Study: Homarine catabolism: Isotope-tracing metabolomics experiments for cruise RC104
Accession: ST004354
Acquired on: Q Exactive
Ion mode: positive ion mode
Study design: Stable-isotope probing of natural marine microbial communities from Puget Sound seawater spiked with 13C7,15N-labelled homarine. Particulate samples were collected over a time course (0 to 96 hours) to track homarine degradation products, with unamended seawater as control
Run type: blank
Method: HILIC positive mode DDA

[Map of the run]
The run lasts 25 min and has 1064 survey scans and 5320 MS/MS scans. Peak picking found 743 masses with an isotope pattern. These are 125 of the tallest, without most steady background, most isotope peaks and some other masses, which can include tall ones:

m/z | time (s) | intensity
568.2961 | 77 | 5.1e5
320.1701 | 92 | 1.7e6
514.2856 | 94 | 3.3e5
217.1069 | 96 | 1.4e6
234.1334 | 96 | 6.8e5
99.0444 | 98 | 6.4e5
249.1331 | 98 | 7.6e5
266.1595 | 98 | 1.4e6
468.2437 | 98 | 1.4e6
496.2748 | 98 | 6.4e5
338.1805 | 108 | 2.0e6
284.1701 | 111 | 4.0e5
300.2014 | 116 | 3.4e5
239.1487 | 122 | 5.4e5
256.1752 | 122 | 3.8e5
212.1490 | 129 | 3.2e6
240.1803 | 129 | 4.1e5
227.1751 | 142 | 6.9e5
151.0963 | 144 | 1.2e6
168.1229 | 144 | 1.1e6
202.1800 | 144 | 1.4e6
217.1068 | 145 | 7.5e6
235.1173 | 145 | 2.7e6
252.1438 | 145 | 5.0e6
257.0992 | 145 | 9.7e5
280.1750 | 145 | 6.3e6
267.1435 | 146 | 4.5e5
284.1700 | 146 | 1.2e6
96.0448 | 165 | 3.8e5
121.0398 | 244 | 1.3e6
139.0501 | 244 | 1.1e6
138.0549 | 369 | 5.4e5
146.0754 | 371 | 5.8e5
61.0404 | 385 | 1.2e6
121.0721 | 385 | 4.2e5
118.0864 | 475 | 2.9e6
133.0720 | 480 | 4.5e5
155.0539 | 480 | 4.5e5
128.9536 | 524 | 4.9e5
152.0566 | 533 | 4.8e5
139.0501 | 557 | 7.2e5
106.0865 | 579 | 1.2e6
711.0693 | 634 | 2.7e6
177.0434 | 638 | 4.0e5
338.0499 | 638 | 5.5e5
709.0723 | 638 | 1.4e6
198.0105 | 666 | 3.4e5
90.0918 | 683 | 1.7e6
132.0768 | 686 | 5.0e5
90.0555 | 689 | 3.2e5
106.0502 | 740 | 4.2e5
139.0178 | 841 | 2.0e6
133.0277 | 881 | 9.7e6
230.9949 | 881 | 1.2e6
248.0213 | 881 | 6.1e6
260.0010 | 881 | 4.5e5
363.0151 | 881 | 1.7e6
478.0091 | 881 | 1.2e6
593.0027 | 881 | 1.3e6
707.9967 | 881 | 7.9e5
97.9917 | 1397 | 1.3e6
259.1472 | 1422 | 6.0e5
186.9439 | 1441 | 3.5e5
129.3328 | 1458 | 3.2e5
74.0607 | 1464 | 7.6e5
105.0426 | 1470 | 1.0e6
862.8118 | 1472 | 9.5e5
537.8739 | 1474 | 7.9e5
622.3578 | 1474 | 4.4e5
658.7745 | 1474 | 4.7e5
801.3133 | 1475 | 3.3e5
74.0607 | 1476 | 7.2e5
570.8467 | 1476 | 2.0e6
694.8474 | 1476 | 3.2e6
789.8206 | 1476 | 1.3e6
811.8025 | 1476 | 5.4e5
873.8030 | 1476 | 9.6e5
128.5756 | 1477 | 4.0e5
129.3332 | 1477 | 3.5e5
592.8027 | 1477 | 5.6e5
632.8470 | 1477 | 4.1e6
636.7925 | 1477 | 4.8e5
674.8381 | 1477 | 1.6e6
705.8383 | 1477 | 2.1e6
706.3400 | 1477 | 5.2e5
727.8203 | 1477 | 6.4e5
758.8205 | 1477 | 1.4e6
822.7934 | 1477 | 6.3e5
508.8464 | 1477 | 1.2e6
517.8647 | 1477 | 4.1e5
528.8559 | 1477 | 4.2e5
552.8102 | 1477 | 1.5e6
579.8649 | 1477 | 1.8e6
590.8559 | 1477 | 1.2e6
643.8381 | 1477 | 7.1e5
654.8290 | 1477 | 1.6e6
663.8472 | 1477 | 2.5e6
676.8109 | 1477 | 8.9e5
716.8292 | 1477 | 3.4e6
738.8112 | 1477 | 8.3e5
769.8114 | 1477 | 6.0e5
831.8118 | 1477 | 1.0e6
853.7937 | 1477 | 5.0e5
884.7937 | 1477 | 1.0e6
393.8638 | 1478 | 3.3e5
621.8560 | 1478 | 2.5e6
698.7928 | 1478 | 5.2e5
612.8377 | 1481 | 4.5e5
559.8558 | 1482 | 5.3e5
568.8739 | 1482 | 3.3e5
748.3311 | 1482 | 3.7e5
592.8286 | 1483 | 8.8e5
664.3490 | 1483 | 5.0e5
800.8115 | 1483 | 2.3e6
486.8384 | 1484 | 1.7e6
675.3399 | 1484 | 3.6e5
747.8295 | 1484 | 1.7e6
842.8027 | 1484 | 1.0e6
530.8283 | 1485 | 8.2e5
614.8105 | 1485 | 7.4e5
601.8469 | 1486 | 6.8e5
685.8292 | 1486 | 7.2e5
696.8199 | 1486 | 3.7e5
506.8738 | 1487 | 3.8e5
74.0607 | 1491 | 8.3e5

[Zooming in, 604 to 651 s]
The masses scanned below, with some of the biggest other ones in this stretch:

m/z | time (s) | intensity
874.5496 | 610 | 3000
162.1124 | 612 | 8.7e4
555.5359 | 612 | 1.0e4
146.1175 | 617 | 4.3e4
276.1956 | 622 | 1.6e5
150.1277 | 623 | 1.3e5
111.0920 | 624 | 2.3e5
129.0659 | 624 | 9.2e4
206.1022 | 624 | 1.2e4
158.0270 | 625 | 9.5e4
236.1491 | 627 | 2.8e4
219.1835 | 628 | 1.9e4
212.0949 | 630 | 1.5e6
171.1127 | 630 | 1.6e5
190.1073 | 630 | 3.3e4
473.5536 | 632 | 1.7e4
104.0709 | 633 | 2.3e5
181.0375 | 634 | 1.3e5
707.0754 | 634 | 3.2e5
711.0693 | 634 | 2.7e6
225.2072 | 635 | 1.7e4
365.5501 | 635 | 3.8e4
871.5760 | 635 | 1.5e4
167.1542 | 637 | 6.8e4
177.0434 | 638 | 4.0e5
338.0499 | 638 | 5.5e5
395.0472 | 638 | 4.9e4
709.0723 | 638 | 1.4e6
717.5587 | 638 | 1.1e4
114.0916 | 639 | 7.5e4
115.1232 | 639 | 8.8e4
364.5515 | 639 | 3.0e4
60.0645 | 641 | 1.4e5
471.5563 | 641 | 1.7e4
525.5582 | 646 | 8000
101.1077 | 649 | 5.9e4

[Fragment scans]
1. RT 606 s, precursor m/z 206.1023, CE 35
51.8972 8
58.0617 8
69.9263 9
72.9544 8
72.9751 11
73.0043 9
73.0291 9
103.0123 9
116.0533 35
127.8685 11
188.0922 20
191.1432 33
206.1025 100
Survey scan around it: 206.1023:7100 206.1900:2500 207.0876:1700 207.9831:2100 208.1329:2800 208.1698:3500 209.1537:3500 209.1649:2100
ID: Ion formula C8H16NO5+; adduct and structure open. A better scan would help confirm this.

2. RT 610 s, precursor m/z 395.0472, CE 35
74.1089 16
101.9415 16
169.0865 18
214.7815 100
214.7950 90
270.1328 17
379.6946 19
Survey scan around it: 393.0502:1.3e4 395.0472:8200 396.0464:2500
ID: Reads as inorganic or metal-containing ion. Confidence 0.65.

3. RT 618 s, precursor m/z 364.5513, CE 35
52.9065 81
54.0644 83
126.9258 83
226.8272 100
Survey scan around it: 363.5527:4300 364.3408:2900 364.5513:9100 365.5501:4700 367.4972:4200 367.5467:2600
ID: Reads as inorganic or metal-containing ion. Confidence 0.65.

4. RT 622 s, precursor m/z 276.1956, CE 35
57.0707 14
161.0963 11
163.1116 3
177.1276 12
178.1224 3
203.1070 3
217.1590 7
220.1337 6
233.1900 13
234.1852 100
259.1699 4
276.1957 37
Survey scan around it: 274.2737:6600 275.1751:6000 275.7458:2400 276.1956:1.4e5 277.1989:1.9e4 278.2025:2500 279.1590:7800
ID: Ion formula C17H26NO2+; adduct and structure open. Confidence 0.93.
Ranked candidates for C17H25NO2 [M+H]+:
CC(C)(C)c1cc(C2CC(=O)N2)cc(C(C)(C)C)c1O (in silico): 0.10
3-(3,5-ditert-butyl-2-hydroxyphenyl)prop-2-enamide, CC(C)(C)c1cc(C=CC(N)=O)c(O)c(C(C)(C)C)c1: 0.03
something else: 0.87
Peak formulas, by exact mass:
57.0707 C4H9+
161.0963 C11H13O+
177.1276 C12H17O+ (C5H9NO lost)
217.1590 C15H21O+ (C2H5NO lost)
220.1337 C13H18NO2+ (C4H8 lost)
233.1900 C16H25O+ (HNCO lost)
234.1852 C15H24NO+ (C2H2O lost)
259.1699 C17H23O2+ (NH3 lost)
276.1957 precursor

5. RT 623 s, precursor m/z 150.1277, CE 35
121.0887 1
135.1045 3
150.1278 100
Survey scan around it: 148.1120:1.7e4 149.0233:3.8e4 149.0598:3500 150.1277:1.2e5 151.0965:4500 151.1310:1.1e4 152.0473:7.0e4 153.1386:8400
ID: Ion formula C10H16N+; adduct and structure open. Confidence 1.00.
Peak formulas, by exact mass:
121.0887 C8H11N+•
135.1045 C9H13N+•
150.1278 precursor

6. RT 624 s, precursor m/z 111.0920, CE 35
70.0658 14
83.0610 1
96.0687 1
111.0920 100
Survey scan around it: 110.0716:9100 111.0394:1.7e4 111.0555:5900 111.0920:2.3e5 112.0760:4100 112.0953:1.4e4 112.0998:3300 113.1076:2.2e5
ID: Ion formula C6H11N2+; adduct and structure open. Confidence 0.99.
Peak formulas, by exact mass:
70.0658 C4H8N+ (C2H3N lost)
83.0610 C4H7N2+ (C2H4 lost)
111.0920 precursor

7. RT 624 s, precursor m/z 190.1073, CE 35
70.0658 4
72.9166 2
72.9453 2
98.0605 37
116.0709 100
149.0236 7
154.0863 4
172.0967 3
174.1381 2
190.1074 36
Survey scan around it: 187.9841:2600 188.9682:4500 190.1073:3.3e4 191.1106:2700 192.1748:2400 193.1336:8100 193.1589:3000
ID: Ion formula C8H16NO4+; adduct and structure open. Confidence 1.00. Class: Carboxylic acids and derivatives.
Peak formulas, by exact mass:
98.0605 C5H8NO+ (C3H8O3 lost)
116.0709 C5H10NO2+ (C3H6O2 lost)
190.1074 precursor

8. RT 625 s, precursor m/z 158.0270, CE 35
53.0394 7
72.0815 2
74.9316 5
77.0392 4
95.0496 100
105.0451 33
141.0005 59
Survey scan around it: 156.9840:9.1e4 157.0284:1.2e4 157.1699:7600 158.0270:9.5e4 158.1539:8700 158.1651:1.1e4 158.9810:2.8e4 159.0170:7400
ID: [M+H]+ of Benzenesulfonamide (C6H7NO2S); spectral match. N=S(=O)(O)c1ccccc1.
Peak formulas, by exact mass:
53.0394 C4H5+
77.0392 C6H5+ phenyl
95.0496 C6H7O+ (HNOS lost)
141.0005 C6H5O2S+ (NH3 lost)

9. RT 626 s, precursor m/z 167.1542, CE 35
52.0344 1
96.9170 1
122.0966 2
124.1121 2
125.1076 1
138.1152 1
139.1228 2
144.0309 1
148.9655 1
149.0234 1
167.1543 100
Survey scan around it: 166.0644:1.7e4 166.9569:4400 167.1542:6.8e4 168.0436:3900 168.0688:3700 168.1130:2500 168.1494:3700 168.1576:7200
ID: Ion formula C10H19N2+; adduct and structure open. Confidence 0.94.
Peak formulas, by exact mass:
122.0966 C8H12N+ (C2H7N lost)
124.1121 C8H14N+ (C2H5N lost)
125.1076 C7H13N2+ (C3H6 lost)
139.1228 C8H15N2+ (C2H4 lost)
167.1543 precursor

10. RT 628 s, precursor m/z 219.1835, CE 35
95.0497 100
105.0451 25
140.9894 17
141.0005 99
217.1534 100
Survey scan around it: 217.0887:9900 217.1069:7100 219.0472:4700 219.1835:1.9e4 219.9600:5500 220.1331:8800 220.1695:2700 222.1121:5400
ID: No confident match or formula.

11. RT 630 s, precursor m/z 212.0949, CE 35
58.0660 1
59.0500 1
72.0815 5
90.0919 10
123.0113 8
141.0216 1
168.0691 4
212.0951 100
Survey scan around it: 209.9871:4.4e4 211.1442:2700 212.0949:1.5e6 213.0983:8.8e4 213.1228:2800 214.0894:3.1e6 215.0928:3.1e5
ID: Ion formula C7H18NO4S+; adduct and structure open. Confidence 1.00. Class: Organic sulfonic acids and derivatives.
Peak formulas, by exact mass:
58.0660 C3H8N+
59.0500 C3H7O+
72.0815 C4H10N+
90.0919 C4H12NO+
123.0113 C3H7O3S+ (C4H11NO lost)
141.0216 C3H9O4S+ (C4H9N lost)
168.0691 C5H14NO3S+ (C2H4O lost)
212.0951 precursor

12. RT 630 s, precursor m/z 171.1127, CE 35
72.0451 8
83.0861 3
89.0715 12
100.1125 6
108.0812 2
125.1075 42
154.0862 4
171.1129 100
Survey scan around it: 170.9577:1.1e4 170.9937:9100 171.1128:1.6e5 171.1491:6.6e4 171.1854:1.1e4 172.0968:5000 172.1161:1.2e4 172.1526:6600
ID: C8H15N2O2+; most likely C8H14N2O2 as [M+H]+. No structure assigned. Confidence 0.96. Class: Carboxylic acids and derivatives.
Peak formulas, by exact mass:
72.0451 C3H6NO+ (C5H9NO lost)
83.0861 C6H11+ (C2H4N2O2 lost)
89.0715 C3H9N2O+ (C5H6O lost)
100.1125 C6H14N+ (C2HNO2 lost)
108.0812 C7H10N+ (CH5NO2 lost)
125.1075 C7H13N2+ (CH2O2 lost)
154.0862 C8H12NO2+ (NH3 lost)
171.1129 precursor

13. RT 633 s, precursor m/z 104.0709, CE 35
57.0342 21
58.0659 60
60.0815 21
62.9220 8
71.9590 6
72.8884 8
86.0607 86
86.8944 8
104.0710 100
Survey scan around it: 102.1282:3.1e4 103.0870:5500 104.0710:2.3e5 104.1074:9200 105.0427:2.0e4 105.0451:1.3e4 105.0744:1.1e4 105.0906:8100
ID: Tentatively 3-aminoisobutanoic acid, CC(CN)C(=O)O or a related isomer (C4H9NO2, [M+H]+). Confidence 0.55.
Ranked candidates for C4H9NO2 [M+H]+:
3-aminoisobutanoic acid, CC(CN)C(=O)O: 0.34
something else: 0.66
Peak formulas, by exact mass:
57.0342 C3H5O+ (CH5NO lost)
58.0659 C3H8N+ (CH2O2 lost)
60.0815 C3H10N+ (CO2 lost)
86.0607 C4H8NO+ (H2O lost)
104.0710 precursor

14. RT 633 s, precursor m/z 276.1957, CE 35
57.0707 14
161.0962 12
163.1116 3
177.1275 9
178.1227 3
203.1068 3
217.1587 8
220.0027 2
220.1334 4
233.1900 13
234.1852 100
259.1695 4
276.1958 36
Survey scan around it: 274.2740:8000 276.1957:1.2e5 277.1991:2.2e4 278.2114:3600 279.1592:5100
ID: Ion formula C17H26NO2+; adduct and structure open. Confidence 0.93.
Ranked candidates for C17H25NO2 [M+H]+:
CC(C)(C)c1cc(C2CC(=O)N2)cc(C(C)(C)C)c1O (in silico): 0.10
3-(3,5-ditert-butyl-2-hydroxyphenyl)prop-2-enamide, CC(C)(C)c1cc(C=CC(N)=O)c(O)c(C(C)(C)C)c1: 0.03
something else: 0.87
Peak formulas, by exact mass:
57.0707 C4H9+
161.0962 C11H13O+
177.1275 C12H17O+ (C5H9NO lost)
217.1587 C15H21O+ (C2H5NO lost)
233.1900 C16H25O+ (HNCO lost)
234.1852 C15H24NO+ (C2H2O lost)
276.1958 precursor

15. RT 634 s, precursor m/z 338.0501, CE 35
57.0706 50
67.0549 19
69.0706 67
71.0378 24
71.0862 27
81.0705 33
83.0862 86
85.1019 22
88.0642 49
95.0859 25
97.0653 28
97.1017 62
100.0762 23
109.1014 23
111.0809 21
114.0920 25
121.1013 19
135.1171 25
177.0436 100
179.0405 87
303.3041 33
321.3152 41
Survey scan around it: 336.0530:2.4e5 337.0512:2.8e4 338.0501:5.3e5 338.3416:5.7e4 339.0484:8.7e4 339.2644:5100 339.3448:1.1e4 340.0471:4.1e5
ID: By mass alone: 135.1171 C10H15+, 121.1013 C9H13+, 114.0920 C6H12NO+, 111.0809 C7H11O+, 109.1014 C8H13+, 100.0762 C5H10NO+, 97.1017 C7H13+, 97.0653 C6H9O+, 95.0859 C7H11+, 85.1019 C6H13+, 83.0862 C6H11+, 81.0705 C6H9+.

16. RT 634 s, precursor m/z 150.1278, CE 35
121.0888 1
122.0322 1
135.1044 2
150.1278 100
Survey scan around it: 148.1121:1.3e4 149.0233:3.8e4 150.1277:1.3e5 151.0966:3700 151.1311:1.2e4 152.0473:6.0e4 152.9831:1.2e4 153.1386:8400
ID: Ion formula C10H16N+; adduct and structure open. Confidence 1.00.
Peak formulas, by exact mass:
121.0888 C8H11N+•
135.1044 C9H13N+•
150.1278 precursor

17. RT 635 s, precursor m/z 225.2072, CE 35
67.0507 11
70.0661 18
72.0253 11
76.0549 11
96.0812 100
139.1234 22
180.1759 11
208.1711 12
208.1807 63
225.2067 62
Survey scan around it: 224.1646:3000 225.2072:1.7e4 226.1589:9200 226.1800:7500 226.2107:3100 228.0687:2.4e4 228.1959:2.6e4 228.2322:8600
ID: C12H25N4+; most likely C12H24N4 as [M+H]+. No structure assigned. Confidence 0.91.
Ranked candidates for C12H24N4 [M+H]+:
CC1CC2NC(C)NC3NC(C)CC(N1)C23: 0.14
5,12-dimethyl-1,4,8,11-tetrazacyclotetradeca-4,11-diene, CC1=NCCNCCC(C)=NCCNCC1: 0.10
CC1CC2NC(C)CC3NC(C)CC(N1)N32: 0.04
something else: 0.72
Peak formulas, by exact mass:
70.0661 C4H8N+
96.0812 C6H10N+
139.1234 C8H15N2+ (C4H10N2 lost)
208.1807 C12H22N3+ (NH3 lost)
225.2067 precursor

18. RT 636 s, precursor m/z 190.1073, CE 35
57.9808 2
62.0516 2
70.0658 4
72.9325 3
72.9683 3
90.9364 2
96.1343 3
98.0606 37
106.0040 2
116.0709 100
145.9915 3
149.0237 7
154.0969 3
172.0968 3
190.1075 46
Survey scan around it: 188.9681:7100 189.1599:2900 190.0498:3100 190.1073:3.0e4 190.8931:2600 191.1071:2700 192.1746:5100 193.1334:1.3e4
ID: Ion formula C8H16NO4+; adduct and structure open. Confidence 1.00. Class: Carboxylic acids and derivatives.
Peak formulas, by exact mass:
98.0606 C5H8NO+ (C3H8O3 lost)
116.0709 C5H10NO2+ (C3H6O2 lost)
190.1075 precursor

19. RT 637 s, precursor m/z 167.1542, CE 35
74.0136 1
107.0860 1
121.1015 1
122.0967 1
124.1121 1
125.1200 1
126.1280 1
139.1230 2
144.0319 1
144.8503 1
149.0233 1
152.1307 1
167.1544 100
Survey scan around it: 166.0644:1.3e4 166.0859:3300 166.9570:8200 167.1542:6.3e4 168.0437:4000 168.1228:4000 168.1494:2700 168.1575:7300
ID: Tentative composition C10H19N2+. A better scan would help confirm this. Confidence 0.87.
Peak formulas, by exact mass:
107.0860 C8H11+ (C2H8N2 lost)
121.1015 C9H13+ (CH6N2 lost)
122.0967 C8H12N+ (C2H7N lost)
124.1121 C8H14N+ (C2H5N lost)
126.1280 C8H16N+ (C2H3N lost)
139.1230 C8H15N2+ (C2H4 lost)
167.1544 precursor

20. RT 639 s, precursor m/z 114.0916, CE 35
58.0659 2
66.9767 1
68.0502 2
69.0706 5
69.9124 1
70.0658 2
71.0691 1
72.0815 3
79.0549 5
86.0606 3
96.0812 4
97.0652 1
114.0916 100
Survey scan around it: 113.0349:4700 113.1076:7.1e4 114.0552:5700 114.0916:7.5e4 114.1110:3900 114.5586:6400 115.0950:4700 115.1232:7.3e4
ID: Tentatively Caprolactam, OC1=NCCCCC1 (C6H11NO, [M+H]+). Confidence 0.70.
Ranked candidates for C6H11NO [M+H]+:
Caprolactam, OC1=NCCCCC1: 0.70
something else: 0.30
Peak formulas, by exact mass:
58.0659 C3H8N+ (C3H4O lost)
68.0502 C4H6N+ (C2H6O lost)
69.0706 C5H9+ (CH3NO lost)
70.0658 C4H8N+ (C2H4O lost)
72.0815 C4H10N+ (C2H2O lost)
79.0549 C6H7+ (H2O + NH3 lost)
86.0606 C4H8NO+ (C2H4 lost)
96.0812 C6H10N+ (H2O lost)
97.0652 C6H9O+ (NH3 lost)
114.0916 precursor

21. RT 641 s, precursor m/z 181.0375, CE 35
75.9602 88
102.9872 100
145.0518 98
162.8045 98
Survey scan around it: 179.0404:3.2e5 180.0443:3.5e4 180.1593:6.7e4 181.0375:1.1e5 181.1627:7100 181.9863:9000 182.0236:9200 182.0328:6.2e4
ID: Reads as inorganic or metal-containing ion. Confidence 0.65.

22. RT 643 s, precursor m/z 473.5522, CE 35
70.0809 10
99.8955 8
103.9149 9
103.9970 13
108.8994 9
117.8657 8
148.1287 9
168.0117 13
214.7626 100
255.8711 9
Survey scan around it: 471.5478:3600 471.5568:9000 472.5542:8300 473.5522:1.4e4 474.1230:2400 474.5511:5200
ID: Reads as inorganic or metal-containing ion. Confidence 0.65.

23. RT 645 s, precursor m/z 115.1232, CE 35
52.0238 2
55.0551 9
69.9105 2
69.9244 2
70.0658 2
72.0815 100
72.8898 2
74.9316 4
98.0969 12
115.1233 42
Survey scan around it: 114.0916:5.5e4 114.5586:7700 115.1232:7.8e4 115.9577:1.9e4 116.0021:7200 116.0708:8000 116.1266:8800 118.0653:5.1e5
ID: C6H15N2+; most likely C6H14N2 as [M+H]+. No structure assigned. Confidence 0.73.
Ranked candidates for C6H14N2 [M+H]+:
2,4,5-trimethylimidazolidine, CC1NC(C)C(C)N1: 0.05
2-methyl-1,3-diazepane, CC1NCCCCN1: 0.04
N'-ethenylbutane-1,4-diamine, C=CNCCCCN: 0.04
2-(aziridin-1-yl)-2-methylpropan-1-amine, CC(C)(CN)N1CC1: 0.03
something else: 0.84
Peak formulas, by exact mass:
55.0551 C4H7+ (C2H8N2 lost)
72.0815 C4H10N+ (C2H5N lost)
98.0969 C6H12N+ (NH3 lost)
115.1233 precursor

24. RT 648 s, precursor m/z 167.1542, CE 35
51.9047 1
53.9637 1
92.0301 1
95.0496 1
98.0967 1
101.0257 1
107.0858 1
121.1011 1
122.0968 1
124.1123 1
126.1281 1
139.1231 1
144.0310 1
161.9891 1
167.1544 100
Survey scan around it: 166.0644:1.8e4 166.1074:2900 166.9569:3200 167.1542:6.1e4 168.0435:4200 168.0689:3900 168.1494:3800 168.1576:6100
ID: Tentative composition C10H19N2+. Confidence 0.89.
Peak formulas, by exact mass:
98.0967 C6H12N+ (C4H7N lost)
107.0858 C8H11+ (C2H8N2 lost)
121.1011 C9H13+ (CH6N2 lost)
122.0968 C8H12N+ (C2H7N lost)
124.1123 C8H14N+ (C2H5N lost)
126.1281 C8H16N+ (C2H3N lost)
139.1231 C8H15N2+ (C2H4 lost)
167.1544 precursor

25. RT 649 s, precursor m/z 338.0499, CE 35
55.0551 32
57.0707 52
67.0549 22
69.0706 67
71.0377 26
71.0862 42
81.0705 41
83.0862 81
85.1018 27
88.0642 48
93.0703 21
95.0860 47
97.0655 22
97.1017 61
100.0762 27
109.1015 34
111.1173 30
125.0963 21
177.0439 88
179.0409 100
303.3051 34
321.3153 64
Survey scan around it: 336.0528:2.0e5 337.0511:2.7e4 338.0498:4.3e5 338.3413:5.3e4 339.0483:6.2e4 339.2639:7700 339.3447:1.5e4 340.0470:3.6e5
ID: By mass alone: 125.0963 C8H13O+, 111.1173 C8H15+, 109.1015 C8H13+, 100.0762 C5H10NO+, 97.1017 C7H13+, 97.0655 C6H9O+, 95.0860 C7H11+, 93.0703 C7H9+, 85.1018 C6H13+, 83.0862 C6H11+, 81.0705 C6H9+, 67.0549 C5H7+.

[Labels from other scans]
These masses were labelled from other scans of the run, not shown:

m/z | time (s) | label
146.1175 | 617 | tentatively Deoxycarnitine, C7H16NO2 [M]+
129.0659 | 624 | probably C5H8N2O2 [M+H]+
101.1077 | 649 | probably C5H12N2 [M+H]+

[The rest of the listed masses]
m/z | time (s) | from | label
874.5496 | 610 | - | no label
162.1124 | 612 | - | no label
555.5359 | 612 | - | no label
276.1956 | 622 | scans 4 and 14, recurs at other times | C17H26NO2+ (perhaps background, or a peak's tail)
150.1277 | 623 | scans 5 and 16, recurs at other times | C10H16N+ (perhaps background, or a peak's tail)
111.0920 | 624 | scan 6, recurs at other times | C6H11N2+ (perhaps background, or a peak's tail)
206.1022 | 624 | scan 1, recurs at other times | probably C8H16NO5+ (perhaps background, or a peak's tail)
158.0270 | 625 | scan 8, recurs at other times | putatively Benzenesulfonamide, C6H7NO2S [M+H]+ (perhaps background, or a peak's tail)
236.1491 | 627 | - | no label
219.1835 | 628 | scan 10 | no label
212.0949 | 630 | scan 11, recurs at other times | C7H18NO4S+ (perhaps background, or a peak's tail)
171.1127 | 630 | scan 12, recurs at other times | probably C8H14N2O2 [M+H]+ (perhaps background, or a peak's tail)
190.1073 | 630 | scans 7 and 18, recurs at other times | C8H16NO4+ (perhaps background, or a peak's tail)
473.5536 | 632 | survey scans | probably an isotope peak of 471.5563
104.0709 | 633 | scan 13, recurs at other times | tentatively 3-aminoisobutanoic acid or an isomer, C4H9NO2 [M+H]+ (perhaps background, or a peak's tail)
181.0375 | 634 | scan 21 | probably an inorganic or metal-containing ion
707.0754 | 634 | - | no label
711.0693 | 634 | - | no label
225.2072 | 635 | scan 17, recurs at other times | probably C12H24N4 [M+H]+ (perhaps background, or a peak's tail)
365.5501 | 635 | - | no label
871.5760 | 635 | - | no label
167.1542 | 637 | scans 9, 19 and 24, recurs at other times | C10H19N2+ (perhaps background, or a peak's tail)
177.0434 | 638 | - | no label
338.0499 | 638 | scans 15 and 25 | no label
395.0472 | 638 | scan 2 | probably an inorganic or metal-containing ion
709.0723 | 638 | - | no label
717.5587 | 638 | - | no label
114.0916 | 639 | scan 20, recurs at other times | tentatively Caprolactam, C6H11NO [M+H]+, usually a lab contaminant (perhaps background, or a peak's tail)
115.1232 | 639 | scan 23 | probably C6H14N2 [M+H]+
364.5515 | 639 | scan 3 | probably an inorganic or metal-containing ion
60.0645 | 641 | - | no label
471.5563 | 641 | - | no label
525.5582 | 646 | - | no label